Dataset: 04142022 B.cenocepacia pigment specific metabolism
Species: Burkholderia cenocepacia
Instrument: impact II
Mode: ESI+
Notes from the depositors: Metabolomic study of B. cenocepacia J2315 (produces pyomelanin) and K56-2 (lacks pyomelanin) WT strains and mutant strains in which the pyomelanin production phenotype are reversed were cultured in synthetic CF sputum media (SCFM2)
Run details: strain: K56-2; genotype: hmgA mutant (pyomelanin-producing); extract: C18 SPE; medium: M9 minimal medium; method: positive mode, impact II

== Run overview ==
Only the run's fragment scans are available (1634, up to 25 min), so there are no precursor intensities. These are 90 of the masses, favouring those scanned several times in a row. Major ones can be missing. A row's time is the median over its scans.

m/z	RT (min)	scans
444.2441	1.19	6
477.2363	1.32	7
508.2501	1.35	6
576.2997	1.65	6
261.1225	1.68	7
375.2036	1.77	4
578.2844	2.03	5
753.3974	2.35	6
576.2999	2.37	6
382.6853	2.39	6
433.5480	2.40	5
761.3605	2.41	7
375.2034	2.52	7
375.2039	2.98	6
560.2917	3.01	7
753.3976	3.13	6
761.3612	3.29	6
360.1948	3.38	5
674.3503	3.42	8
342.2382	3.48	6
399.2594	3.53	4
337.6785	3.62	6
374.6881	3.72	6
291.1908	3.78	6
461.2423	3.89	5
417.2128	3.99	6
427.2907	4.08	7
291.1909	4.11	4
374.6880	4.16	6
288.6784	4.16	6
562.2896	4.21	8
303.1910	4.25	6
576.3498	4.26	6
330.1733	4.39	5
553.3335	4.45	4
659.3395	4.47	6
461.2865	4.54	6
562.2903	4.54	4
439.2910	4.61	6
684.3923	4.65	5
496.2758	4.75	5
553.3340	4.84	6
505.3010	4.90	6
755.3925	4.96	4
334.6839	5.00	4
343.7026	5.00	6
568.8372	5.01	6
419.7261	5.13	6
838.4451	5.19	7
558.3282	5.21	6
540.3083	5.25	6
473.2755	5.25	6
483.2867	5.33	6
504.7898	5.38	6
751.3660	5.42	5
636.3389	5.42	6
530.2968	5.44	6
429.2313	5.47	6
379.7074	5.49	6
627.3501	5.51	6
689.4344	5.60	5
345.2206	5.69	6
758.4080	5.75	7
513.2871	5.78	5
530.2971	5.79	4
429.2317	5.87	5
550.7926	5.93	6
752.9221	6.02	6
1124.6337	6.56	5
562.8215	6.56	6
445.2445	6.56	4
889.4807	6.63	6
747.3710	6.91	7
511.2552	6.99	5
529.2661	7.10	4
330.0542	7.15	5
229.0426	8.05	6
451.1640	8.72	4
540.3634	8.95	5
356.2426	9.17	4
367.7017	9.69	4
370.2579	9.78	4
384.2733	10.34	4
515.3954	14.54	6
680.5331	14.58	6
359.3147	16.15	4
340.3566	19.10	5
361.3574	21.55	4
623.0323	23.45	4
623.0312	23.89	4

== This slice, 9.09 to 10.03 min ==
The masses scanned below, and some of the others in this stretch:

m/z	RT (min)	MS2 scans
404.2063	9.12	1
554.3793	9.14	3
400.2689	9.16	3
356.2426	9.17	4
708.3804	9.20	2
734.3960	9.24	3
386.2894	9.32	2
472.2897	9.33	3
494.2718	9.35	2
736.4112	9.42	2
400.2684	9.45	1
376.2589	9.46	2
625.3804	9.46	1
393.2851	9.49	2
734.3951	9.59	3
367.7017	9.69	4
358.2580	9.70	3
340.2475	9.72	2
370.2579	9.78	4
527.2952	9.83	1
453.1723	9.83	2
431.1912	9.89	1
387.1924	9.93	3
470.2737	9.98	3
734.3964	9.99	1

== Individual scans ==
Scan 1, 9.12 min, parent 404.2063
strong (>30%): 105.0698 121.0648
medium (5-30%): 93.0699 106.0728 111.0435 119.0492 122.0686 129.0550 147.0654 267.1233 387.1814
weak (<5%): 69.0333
Composition C22H30NO6+; not identified further. Confidence 1.00.
Peak formulas, by exact mass: 387.1814 C22H27O6+ (NH3 lost); 267.1233 C14H19O5+; 147.0654 C6H11O4+; 129.0550 C6H9O3+; 121.0648 C8H9O+; 119.0492 C8H7O+; 111.0435 C6H7O2+; 105.0698 C8H9+; 93.0699 C7H9+; 69.0333 C4H5O+

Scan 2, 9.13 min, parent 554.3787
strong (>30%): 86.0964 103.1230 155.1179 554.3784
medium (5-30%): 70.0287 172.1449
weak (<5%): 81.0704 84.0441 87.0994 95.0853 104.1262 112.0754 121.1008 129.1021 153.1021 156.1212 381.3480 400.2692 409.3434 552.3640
Fragments with one fitting formula: 155.1179 C8H15N2O+, 103.1230 C5H15N2+, 86.0964 C5H12N+, 70.0287 C3H4NO+. Commonly read as 86.0964 (leucine or isoleucine immonium), though other structures fit. Candidate ion formulas, none certain: C29H52N3O7+ 0.37.

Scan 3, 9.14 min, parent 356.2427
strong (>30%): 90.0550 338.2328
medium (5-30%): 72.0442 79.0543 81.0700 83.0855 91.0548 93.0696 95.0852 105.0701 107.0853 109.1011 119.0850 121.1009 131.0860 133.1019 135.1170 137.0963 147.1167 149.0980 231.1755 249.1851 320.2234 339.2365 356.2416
C19H34NO5+; most likely C19H33NO5 as [M+H]+. No structure assigned. Confidence 0.94.
Peak formulas, by exact mass: 356.2416 C19H34NO5+ (precursor); 338.2328 C19H32NO4+ (H2O lost); 320.2234 C19H30NO3+ (2 H2O lost); 249.1851 C16H25O2+; 147.1167 C11H15+; 137.0963 C9H13O+; 135.1170 C10H15+; 133.1019 C10H13+; 131.0860 C10H11+; 121.1009 C9H13+; 119.0850 C9H11+; 109.1011 C8H13+; 107.0853 C8H11+; 105.0701 C8H9+; 95.0852 C7H11+; 93.0696 C7H9+; 91.0548 C7H7+; 90.0550 C3H8NO2+; 83.0855 C6H11+; 81.0700 C6H9+; 79.0543 C6H7+; 72.0442 C3H6NO+

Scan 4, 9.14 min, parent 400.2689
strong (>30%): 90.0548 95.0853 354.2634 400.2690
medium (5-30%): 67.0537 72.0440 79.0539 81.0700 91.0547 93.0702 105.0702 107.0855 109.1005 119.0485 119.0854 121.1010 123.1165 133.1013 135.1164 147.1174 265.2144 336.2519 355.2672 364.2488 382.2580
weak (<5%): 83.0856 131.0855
C21H38NO6+; most likely C21H37NO6 as [M+H]+. No structure assigned. Confidence 0.82.
Peak formulas, by exact mass: 400.2690 C21H38NO6+ (precursor); 382.2580 C21H36NO5+ (H2O lost); 364.2488 C21H34NO4+ (2 H2O lost); 354.2634 C20H36NO4+ (CH2O2 lost); 336.2519 C20H34NO3+ (CH2O2 + H2O lost); 147.1174 C11H15+; 135.1164 C10H15+; 133.1013 C10H13+; 131.0855 C10H11+; 123.1165 C9H15+; 121.1010 C9H13+; 119.0854 C9H11+; 119.0485 C8H7O+; 109.1005 C8H13+; 107.0855 C8H11+; 105.0702 C8H9+; 95.0853 C7H11+; 93.0702 C7H9+; 91.0547 C7H7+; 90.0548 C3H8NO2+; 83.0856 C6H11+; 81.0700 C6H9+; 79.0539 C6H7+; 72.0440 C3H6NO+; 67.0537 C5H7+

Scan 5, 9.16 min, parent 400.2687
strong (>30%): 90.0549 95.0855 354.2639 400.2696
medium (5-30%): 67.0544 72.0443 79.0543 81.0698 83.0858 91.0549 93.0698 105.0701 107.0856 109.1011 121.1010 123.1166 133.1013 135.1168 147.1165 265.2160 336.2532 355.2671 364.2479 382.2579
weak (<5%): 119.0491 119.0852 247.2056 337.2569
C21H38NO6+; most likely C21H37NO6 as [M+H]+. No structure assigned. Confidence 0.82.
Peak formulas, by exact mass: 400.2696 C21H38NO6+ (precursor); 382.2579 C21H36NO5+ (H2O lost); 364.2479 C21H34NO4+ (2 H2O lost); 354.2639 C20H36NO4+ (CH2O2 lost); 336.2532 C20H34NO3+ (CH2O2 + H2O lost); 265.2160 C17H29O2+; 147.1165 C11H15+; 135.1168 C10H15+; 133.1013 C10H13+; 123.1166 C9H15+; 121.1010 C9H13+; 119.0852 C9H11+; 119.0491 C8H7O+; 109.1011 C8H13+; 107.0856 C8H11+; 105.0701 C8H9+; 95.0855 C7H11+; 93.0698 C7H9+; 91.0549 C7H7+; 90.0549 C3H8NO2+; 83.0858 C6H11+; 81.0698 C6H9+; 79.0543 C6H7+; 72.0443 C3H6NO+; 67.0544 C5H7+

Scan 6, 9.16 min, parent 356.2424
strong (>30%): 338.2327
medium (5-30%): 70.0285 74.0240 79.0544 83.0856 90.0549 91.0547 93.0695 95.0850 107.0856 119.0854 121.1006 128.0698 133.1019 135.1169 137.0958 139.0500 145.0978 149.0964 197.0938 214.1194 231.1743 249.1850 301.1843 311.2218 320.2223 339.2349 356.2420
C19H34NO5+; most likely C19H33NO5 as [M+H]+. No structure assigned. Confidence 0.92.
Peak formulas, by exact mass: 356.2420 C19H34NO5+ (precursor); 338.2327 C19H32NO4+ (H2O lost); 320.2223 C19H30NO3+ (2 H2O lost); 311.2218 C18H31O4+ (CH3NO lost); 249.1850 C16H25O2+; 231.1743 C16H23O+; 149.0964 C10H13O+; 137.0958 C9H13O+; 135.1169 C10H15+; 133.1019 C10H13+; 128.0698 C6H10NO2+; 121.1006 C9H13+; 119.0854 C9H11+; 107.0856 C8H11+; 95.0850 C7H11+; 93.0695 C7H9+; 91.0547 C7H7+; 90.0549 C3H8NO2+; 83.0856 C6H11+; 79.0544 C6H7+; 74.0240 C2H4NO2+; 70.0285 C3H4NO+

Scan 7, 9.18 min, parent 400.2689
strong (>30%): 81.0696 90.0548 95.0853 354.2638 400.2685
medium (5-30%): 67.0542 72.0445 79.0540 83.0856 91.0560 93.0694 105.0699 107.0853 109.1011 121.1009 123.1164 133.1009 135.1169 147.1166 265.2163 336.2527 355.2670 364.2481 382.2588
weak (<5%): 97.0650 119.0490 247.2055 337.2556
C21H38NO6+; most likely C21H37NO6 as [M+H]+. No structure assigned. Confidence 0.82.
Peak formulas, by exact mass: 400.2685 C21H38NO6+ (precursor); 382.2588 C21H36NO5+ (H2O lost); 364.2481 C21H34NO4+ (2 H2O lost); 354.2638 C20H36NO4+ (CH2O2 lost); 336.2527 C20H34NO3+ (CH2O2 + H2O lost); 265.2163 C17H29O2+; 247.2055 C17H27O+; 147.1166 C11H15+; 135.1169 C10H15+; 133.1009 C10H13+; 123.1164 C9H15+; 121.1009 C9H13+; 109.1011 C8H13+; 107.0853 C8H11+; 105.0699 C8H9+; 95.0853 C7H11+; 93.0694 C7H9+; 90.0548 C3H8NO2+; 83.0856 C6H11+; 81.0696 C6H9+; 79.0540 C6H7+; 72.0445 C3H6NO+; 67.0542 C5H7+

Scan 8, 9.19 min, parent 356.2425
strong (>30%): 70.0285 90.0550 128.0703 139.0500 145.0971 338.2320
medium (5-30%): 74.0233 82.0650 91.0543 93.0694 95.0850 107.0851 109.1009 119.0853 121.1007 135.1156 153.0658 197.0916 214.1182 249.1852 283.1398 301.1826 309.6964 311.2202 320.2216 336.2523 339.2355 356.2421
C19H34NO5+; most likely C19H33NO5 as [M+H]+. No structure assigned. Confidence 0.93.
Peak formulas, by exact mass: 356.2421 C19H34NO5+ (precursor); 338.2320 C19H32NO4+ (H2O lost); 320.2216 C19H30NO3+ (2 H2O lost); 311.2202 C18H31O4+ (CH3NO lost); 249.1852 C16H25O2+; 128.0703 C6H10NO2+; 121.1007 C9H13+; 119.0853 C9H11+; 109.1009 C8H13+; 107.0851 C8H11+; 95.0850 C7H11+; 93.0694 C7H9+; 91.0543 C7H7+; 90.0550 C3H8NO2+; 82.0650 C5H8N+; 74.0233 C2H4NO2+; 70.0285 C3H4NO+

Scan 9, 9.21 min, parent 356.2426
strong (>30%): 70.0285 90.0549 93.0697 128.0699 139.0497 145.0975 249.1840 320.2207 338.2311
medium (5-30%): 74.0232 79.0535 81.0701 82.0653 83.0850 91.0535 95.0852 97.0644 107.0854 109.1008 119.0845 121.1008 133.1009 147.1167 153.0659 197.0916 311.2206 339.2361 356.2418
C19H34NO5+; most likely C19H33NO5 as [M+H]+. No structure assigned. Confidence 0.93.
Peak formulas, by exact mass: 356.2418 C19H34NO5+ (precursor); 338.2311 C19H32NO4+ (H2O lost); 320.2207 C19H30NO3+ (2 H2O lost); 311.2206 C18H31O4+ (CH3NO lost); 249.1840 C16H25O2+; 147.1167 C11H15+; 133.1009 C10H13+; 128.0699 C6H10NO2+; 121.1008 C9H13+; 119.0845 C9H11+; 109.1008 C8H13+; 107.0854 C8H11+; 97.0644 C6H9O+; 95.0852 C7H11+; 93.0697 C7H9+; 91.0535 C7H7+; 90.0549 C3H8NO2+; 83.0850 C6H11+; 82.0653 C5H8N+; 81.0701 C6H9+; 79.0535 C6H7+; 74.0232 C2H4NO2+; 70.0285 C3H4NO+

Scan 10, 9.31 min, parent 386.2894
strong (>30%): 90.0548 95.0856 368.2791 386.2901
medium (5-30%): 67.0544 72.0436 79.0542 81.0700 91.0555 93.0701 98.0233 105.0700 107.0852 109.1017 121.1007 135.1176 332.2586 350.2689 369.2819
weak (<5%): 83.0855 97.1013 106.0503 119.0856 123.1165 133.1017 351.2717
A weak lead: FA 18:1;O2 amide of alanine, C21H39NO5, [M+H]+. Confidence 0.58.
Peak formulas, by exact mass: 386.2901 C21H40NO5+ (precursor); 368.2791 C21H38NO4+ (H2O lost); 350.2689 C21H36NO3+ (2 H2O lost); 332.2586 C21H34NO2+ (3 H2O lost); 135.1176 C10H15+; 133.1017 C10H13+; 123.1165 C9H15+; 121.1007 C9H13+; 119.0856 C9H11+; 109.1017 C8H13+; 107.0852 C8H11+; 106.0503 C3H8NO3+; 105.0700 C8H9+; 98.0233 C4H4NO2+; 97.1013 C7H13+; 95.0856 C7H11+; 93.0701 C7H9+; 90.0548 C3H8NO2+; 83.0855 C6H11+; 81.0700 C6H9+; 79.0542 C6H7+; 72.0436 C3H6NO+; 67.0544 C5H7+

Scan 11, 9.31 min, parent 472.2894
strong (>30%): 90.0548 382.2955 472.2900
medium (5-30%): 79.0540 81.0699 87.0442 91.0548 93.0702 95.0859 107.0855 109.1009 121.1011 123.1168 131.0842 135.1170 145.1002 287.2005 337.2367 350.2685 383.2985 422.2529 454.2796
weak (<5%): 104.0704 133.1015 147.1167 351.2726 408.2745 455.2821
C24H42NO8+; most likely C24H41NO8 as [M+H]+. No structure assigned. Confidence 0.85. Likely class: Carboxylic acids and derivatives.
Peak formulas, by exact mass: 472.2900 C24H42NO8+ (precursor); 454.2796 C24H40NO7+ (H2O lost); 422.2529 C23H36NO6+; 408.2745 C23H38NO5+ (CH2O2 + H2O lost); 382.2955 C22H40NO4+ (C2H2O4 lost); 350.2685 C21H36NO3+; 337.2367 C20H33O4+; 147.1167 C11H15+; 145.1002 C11H13+; 135.1170 C10H15+; 133.1015 C10H13+; 123.1168 C9H15+; 121.1011 C9H13+; 109.1009 C8H13+; 107.0855 C8H11+; 104.0704 C4H10NO2+; 95.0859 C7H11+; 93.0702 C7H9+; 91.0548 C7H7+; 90.0548 C3H8NO2+; 87.0442 C4H7O2+; 81.0699 C6H9+; 79.0540 C6H7+

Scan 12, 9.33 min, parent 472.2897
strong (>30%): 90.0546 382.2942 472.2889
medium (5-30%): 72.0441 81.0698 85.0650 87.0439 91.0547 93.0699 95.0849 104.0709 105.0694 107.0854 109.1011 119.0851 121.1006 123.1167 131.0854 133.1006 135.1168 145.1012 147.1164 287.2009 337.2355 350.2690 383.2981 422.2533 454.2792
C24H42NO8+; most likely C24H41NO8 as [M+H]+. No structure assigned. Confidence 0.85. Likely class: Carboxylic acids and derivatives.
Peak formulas, by exact mass: 472.2889 C24H42NO8+ (precursor); 454.2792 C24H40NO7+ (H2O lost); 422.2533 C23H36NO6+; 382.2942 C22H40NO4+ (C2H2O4 lost); 350.2690 C21H36NO3+; 337.2355 C20H33O4+; 147.1164 C11H15+; 145.1012 C11H13+; 135.1168 C10H15+; 133.1006 C10H13+; 131.0854 C10H11+; 123.1167 C9H15+; 121.1006 C9H13+; 119.0851 C9H11+; 109.1011 C8H13+; 107.0854 C8H11+; 105.0694 C8H9+; 104.0709 C4H10NO2+; 95.0849 C7H11+; 93.0699 C7H9+; 91.0547 C7H7+; 90.0546 C3H8NO2+; 87.0439 C4H7O2+; 85.0650 C5H9O+; 81.0698 C6H9+; 72.0441 C3H6NO+

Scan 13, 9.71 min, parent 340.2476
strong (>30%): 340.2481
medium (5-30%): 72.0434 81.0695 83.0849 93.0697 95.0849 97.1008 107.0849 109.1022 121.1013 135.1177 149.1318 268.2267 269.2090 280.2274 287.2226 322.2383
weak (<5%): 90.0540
Composition C19H34NO4+; not identified further. Confidence 1.00.
Peak formulas, by exact mass: 340.2481 C19H34NO4+ (precursor); 322.2383 C19H32NO3+ (H2O lost); 287.2226 C16H31O4+ (C3H3N lost); 280.2274 C17H30NO2+ (C2H4O2 lost); 268.2267 C16H30NO2+ (C3H4O2 lost); 149.1318 C11H17+; 135.1177 C10H15+; 121.1013 C9H13+; 107.0849 C8H11+; 97.1008 C7H13+; 95.0849 C7H11+; 93.0697 C7H9+; 90.0540 C3H8NO2+; 83.0849 C6H11+; 81.0695 C6H9+; 72.0434 C3H6NO+

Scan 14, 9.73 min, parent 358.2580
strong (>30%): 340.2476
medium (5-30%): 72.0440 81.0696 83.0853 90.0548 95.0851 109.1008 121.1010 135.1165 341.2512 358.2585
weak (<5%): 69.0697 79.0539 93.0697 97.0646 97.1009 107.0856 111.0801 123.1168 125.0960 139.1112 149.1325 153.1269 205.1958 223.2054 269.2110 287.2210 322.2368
C19H36NO5+; most likely C19H35NO5 as [M+H]+. No structure assigned. Confidence 0.98.
Candidates for C19H35NO5 [M+H]+, with the chance of each: O=C(O)CCCCCCCCCCCCCCC(=O)NCCC(=O)O (in silico): 0.17; other: 0.83
Peak formulas, by exact mass: 358.2585 C19H36NO5+ (precursor); 340.2476 C19H34NO4+ (H2O lost); 287.2210 C16H31O4+ (C3H5NO lost); 269.2110 C16H29O3+ (C3H7NO2 lost); 205.1958 C15H25+; 149.1325 C11H17+; 135.1165 C10H15+; 121.1010 C9H13+; 109.1008 C8H13+; 97.1009 C7H13+; 95.0851 C7H11+; 90.0548 C3H8NO2+; 83.0853 C6H11+; 81.0696 C6H9+; 72.0440 C3H6NO+

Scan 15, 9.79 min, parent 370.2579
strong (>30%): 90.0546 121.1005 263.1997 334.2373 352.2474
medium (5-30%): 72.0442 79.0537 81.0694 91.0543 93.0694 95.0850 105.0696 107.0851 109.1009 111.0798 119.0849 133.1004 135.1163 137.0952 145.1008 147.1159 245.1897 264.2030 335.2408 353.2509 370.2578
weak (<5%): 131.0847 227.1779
Composition C20H36NO5+; not identified further. Confidence 0.99.
Peak formulas, by exact mass: 370.2578 C20H36NO5+ (precursor); 352.2474 C20H34NO4+ (H2O lost); 334.2373 C20H32NO3+ (2 H2O lost); 263.1997 C17H27O2+; 245.1897 C17H25O+; 147.1159 C11H15+; 145.1008 C11H13+; 137.0952 C9H13O+; 135.1163 C10H15+; 133.1004 C10H13+; 131.0847 C10H11+; 121.1005 C9H13+; 119.0849 C9H11+; 111.0798 C7H11O+; 109.1009 C8H13+; 107.0851 C8H11+; 105.0696 C8H9+; 95.0850 C7H11+; 93.0694 C7H9+; 91.0543 C7H7+; 90.0546 C3H8NO2+; 81.0694 C6H9+; 79.0537 C6H7+; 72.0442 C3H6NO+

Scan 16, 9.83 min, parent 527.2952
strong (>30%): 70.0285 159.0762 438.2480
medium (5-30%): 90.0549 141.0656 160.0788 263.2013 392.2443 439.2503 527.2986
Fragments with one fitting formula: 159.0762 C6H11N2O3+, 141.0656 C6H9N2O2+, 90.0549 C3H8NO2+, 70.0285 C3H4NO+. Candidate ion formulas, none certain: C26H43N2O9+ 0.48.

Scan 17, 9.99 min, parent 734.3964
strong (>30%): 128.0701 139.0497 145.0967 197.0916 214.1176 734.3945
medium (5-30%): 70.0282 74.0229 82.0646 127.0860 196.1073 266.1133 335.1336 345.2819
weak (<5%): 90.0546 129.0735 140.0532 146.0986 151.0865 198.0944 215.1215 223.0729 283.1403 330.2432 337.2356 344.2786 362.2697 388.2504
Fragments with one fitting formula: 145.0967 C6H13N2O2+, 139.0497 C6H7N2O2+, 82.0646 C5H8N+, 74.0229 C2H4NO2+, 70.0282 C3H4NO+.

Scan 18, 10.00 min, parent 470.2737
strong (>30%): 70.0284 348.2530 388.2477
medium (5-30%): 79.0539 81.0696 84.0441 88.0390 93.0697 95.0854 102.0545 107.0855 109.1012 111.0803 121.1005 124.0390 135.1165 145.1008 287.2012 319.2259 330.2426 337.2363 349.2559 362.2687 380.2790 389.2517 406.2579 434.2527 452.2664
Ion formula probably C24H40NO8+. Confidence 0.80.
Peak formulas, by exact mass: 452.2664 C24H38NO7+ (H2O lost); 434.2527 C24H36NO6+ (2 H2O lost); 406.2579 C23H36NO5+ (CH2O2 + H2O lost); 388.2477 C23H34NO4+; 380.2790 C22H38NO4+ (C2H2O4 lost); 362.2687 C22H36NO3+; 348.2530 C21H34NO3+; 337.2363 C20H33O4+; 330.2426 C21H32NO2+; 319.2259 C20H31O3+; 287.2012 C19H27O2+; 145.1008 C11H13+; 135.1165 C10H15+; 124.0390 C6H6NO2+; 121.1005 C9H13+; 111.0803 C7H11O+; 109.1012 C8H13+; 107.0855 C8H11+; 102.0545 C4H8NO2+; 95.0854 C7H11+; 93.0697 C7H9+; 88.0390 C3H6NO2+; 84.0441 C4H6NO+; 81.0696 C6H9+; 79.0539 C6H7+; 70.0284 C3H4NO+

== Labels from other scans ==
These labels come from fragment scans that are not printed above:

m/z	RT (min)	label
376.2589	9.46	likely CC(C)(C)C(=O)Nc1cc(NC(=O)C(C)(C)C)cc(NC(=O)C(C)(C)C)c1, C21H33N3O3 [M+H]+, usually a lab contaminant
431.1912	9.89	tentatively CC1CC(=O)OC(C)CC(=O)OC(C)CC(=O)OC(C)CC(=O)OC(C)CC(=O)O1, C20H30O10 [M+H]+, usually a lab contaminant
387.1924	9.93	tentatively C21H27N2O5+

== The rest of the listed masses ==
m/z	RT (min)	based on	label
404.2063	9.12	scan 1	C22H30NO6+
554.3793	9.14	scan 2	unknown
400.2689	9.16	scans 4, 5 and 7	probably C21H37NO6 [M+H]+
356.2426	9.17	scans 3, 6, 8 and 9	probably C19H33NO5 [M+H]+
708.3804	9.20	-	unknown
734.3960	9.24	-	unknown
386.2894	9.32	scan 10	tentatively FA 18:1;O2 amide of alanine, C21H39NO5 [M+H]+
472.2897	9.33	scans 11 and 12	probably C24H41NO8 [M+H]+
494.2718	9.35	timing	probably [M+Na]+ of the molecule that gives 472.2897 (C24H41NO8)
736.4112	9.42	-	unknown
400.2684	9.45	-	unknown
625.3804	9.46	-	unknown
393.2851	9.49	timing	probably [M+NH4]+ of the molecule that gives 376.2589 (C21H33N3O3), usually a lab contaminant
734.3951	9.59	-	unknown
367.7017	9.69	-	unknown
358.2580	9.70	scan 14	probably C19H35NO5 [M+H]+
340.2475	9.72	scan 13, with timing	probably [M+H-H2O]+ of the molecule that gives 358.2580 (C19H35NO5)
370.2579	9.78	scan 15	C20H36NO5+
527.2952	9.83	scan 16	unknown
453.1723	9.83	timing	probably [M+Na]+ of the molecule that gives 431.1912 (C20H30O10), usually a lab contaminant
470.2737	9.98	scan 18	tentatively C24H40NO8+
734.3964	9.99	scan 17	unknown

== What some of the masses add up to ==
- At 9.33 min, 2 masses probably come from one molecule, C24H41NO8: 472.2897 [M+H]+ and 494.2718 [M+Na]+.
- At 9.46 min, 2 masses probably come from one molecule, likely CC(C)(C)C(=O)Nc1cc(NC(=O)C(C)(C)C)cc(NC(=O)C(C)(C)C)c1 (C21H33N3O3), usually a lab contaminant: 376.2589 [M+H]+ and 393.2851 [M+NH4]+.
- At 9.70 min, 2 masses probably come from one molecule, C19H35NO5: 358.2580 [M+H]+ and 340.2475 [M+H-H2O]+.
- At 9.89 min, 2 masses probably come from one molecule, tentatively CC1CC(=O)OC(C)CC(=O)OC(C)CC(=O)OC(C)CC(=O)OC(C)CC(=O)O1 (C20H30O10), usually a lab contaminant: 431.1912 [M+H]+ and 453.1723 [M+Na]+.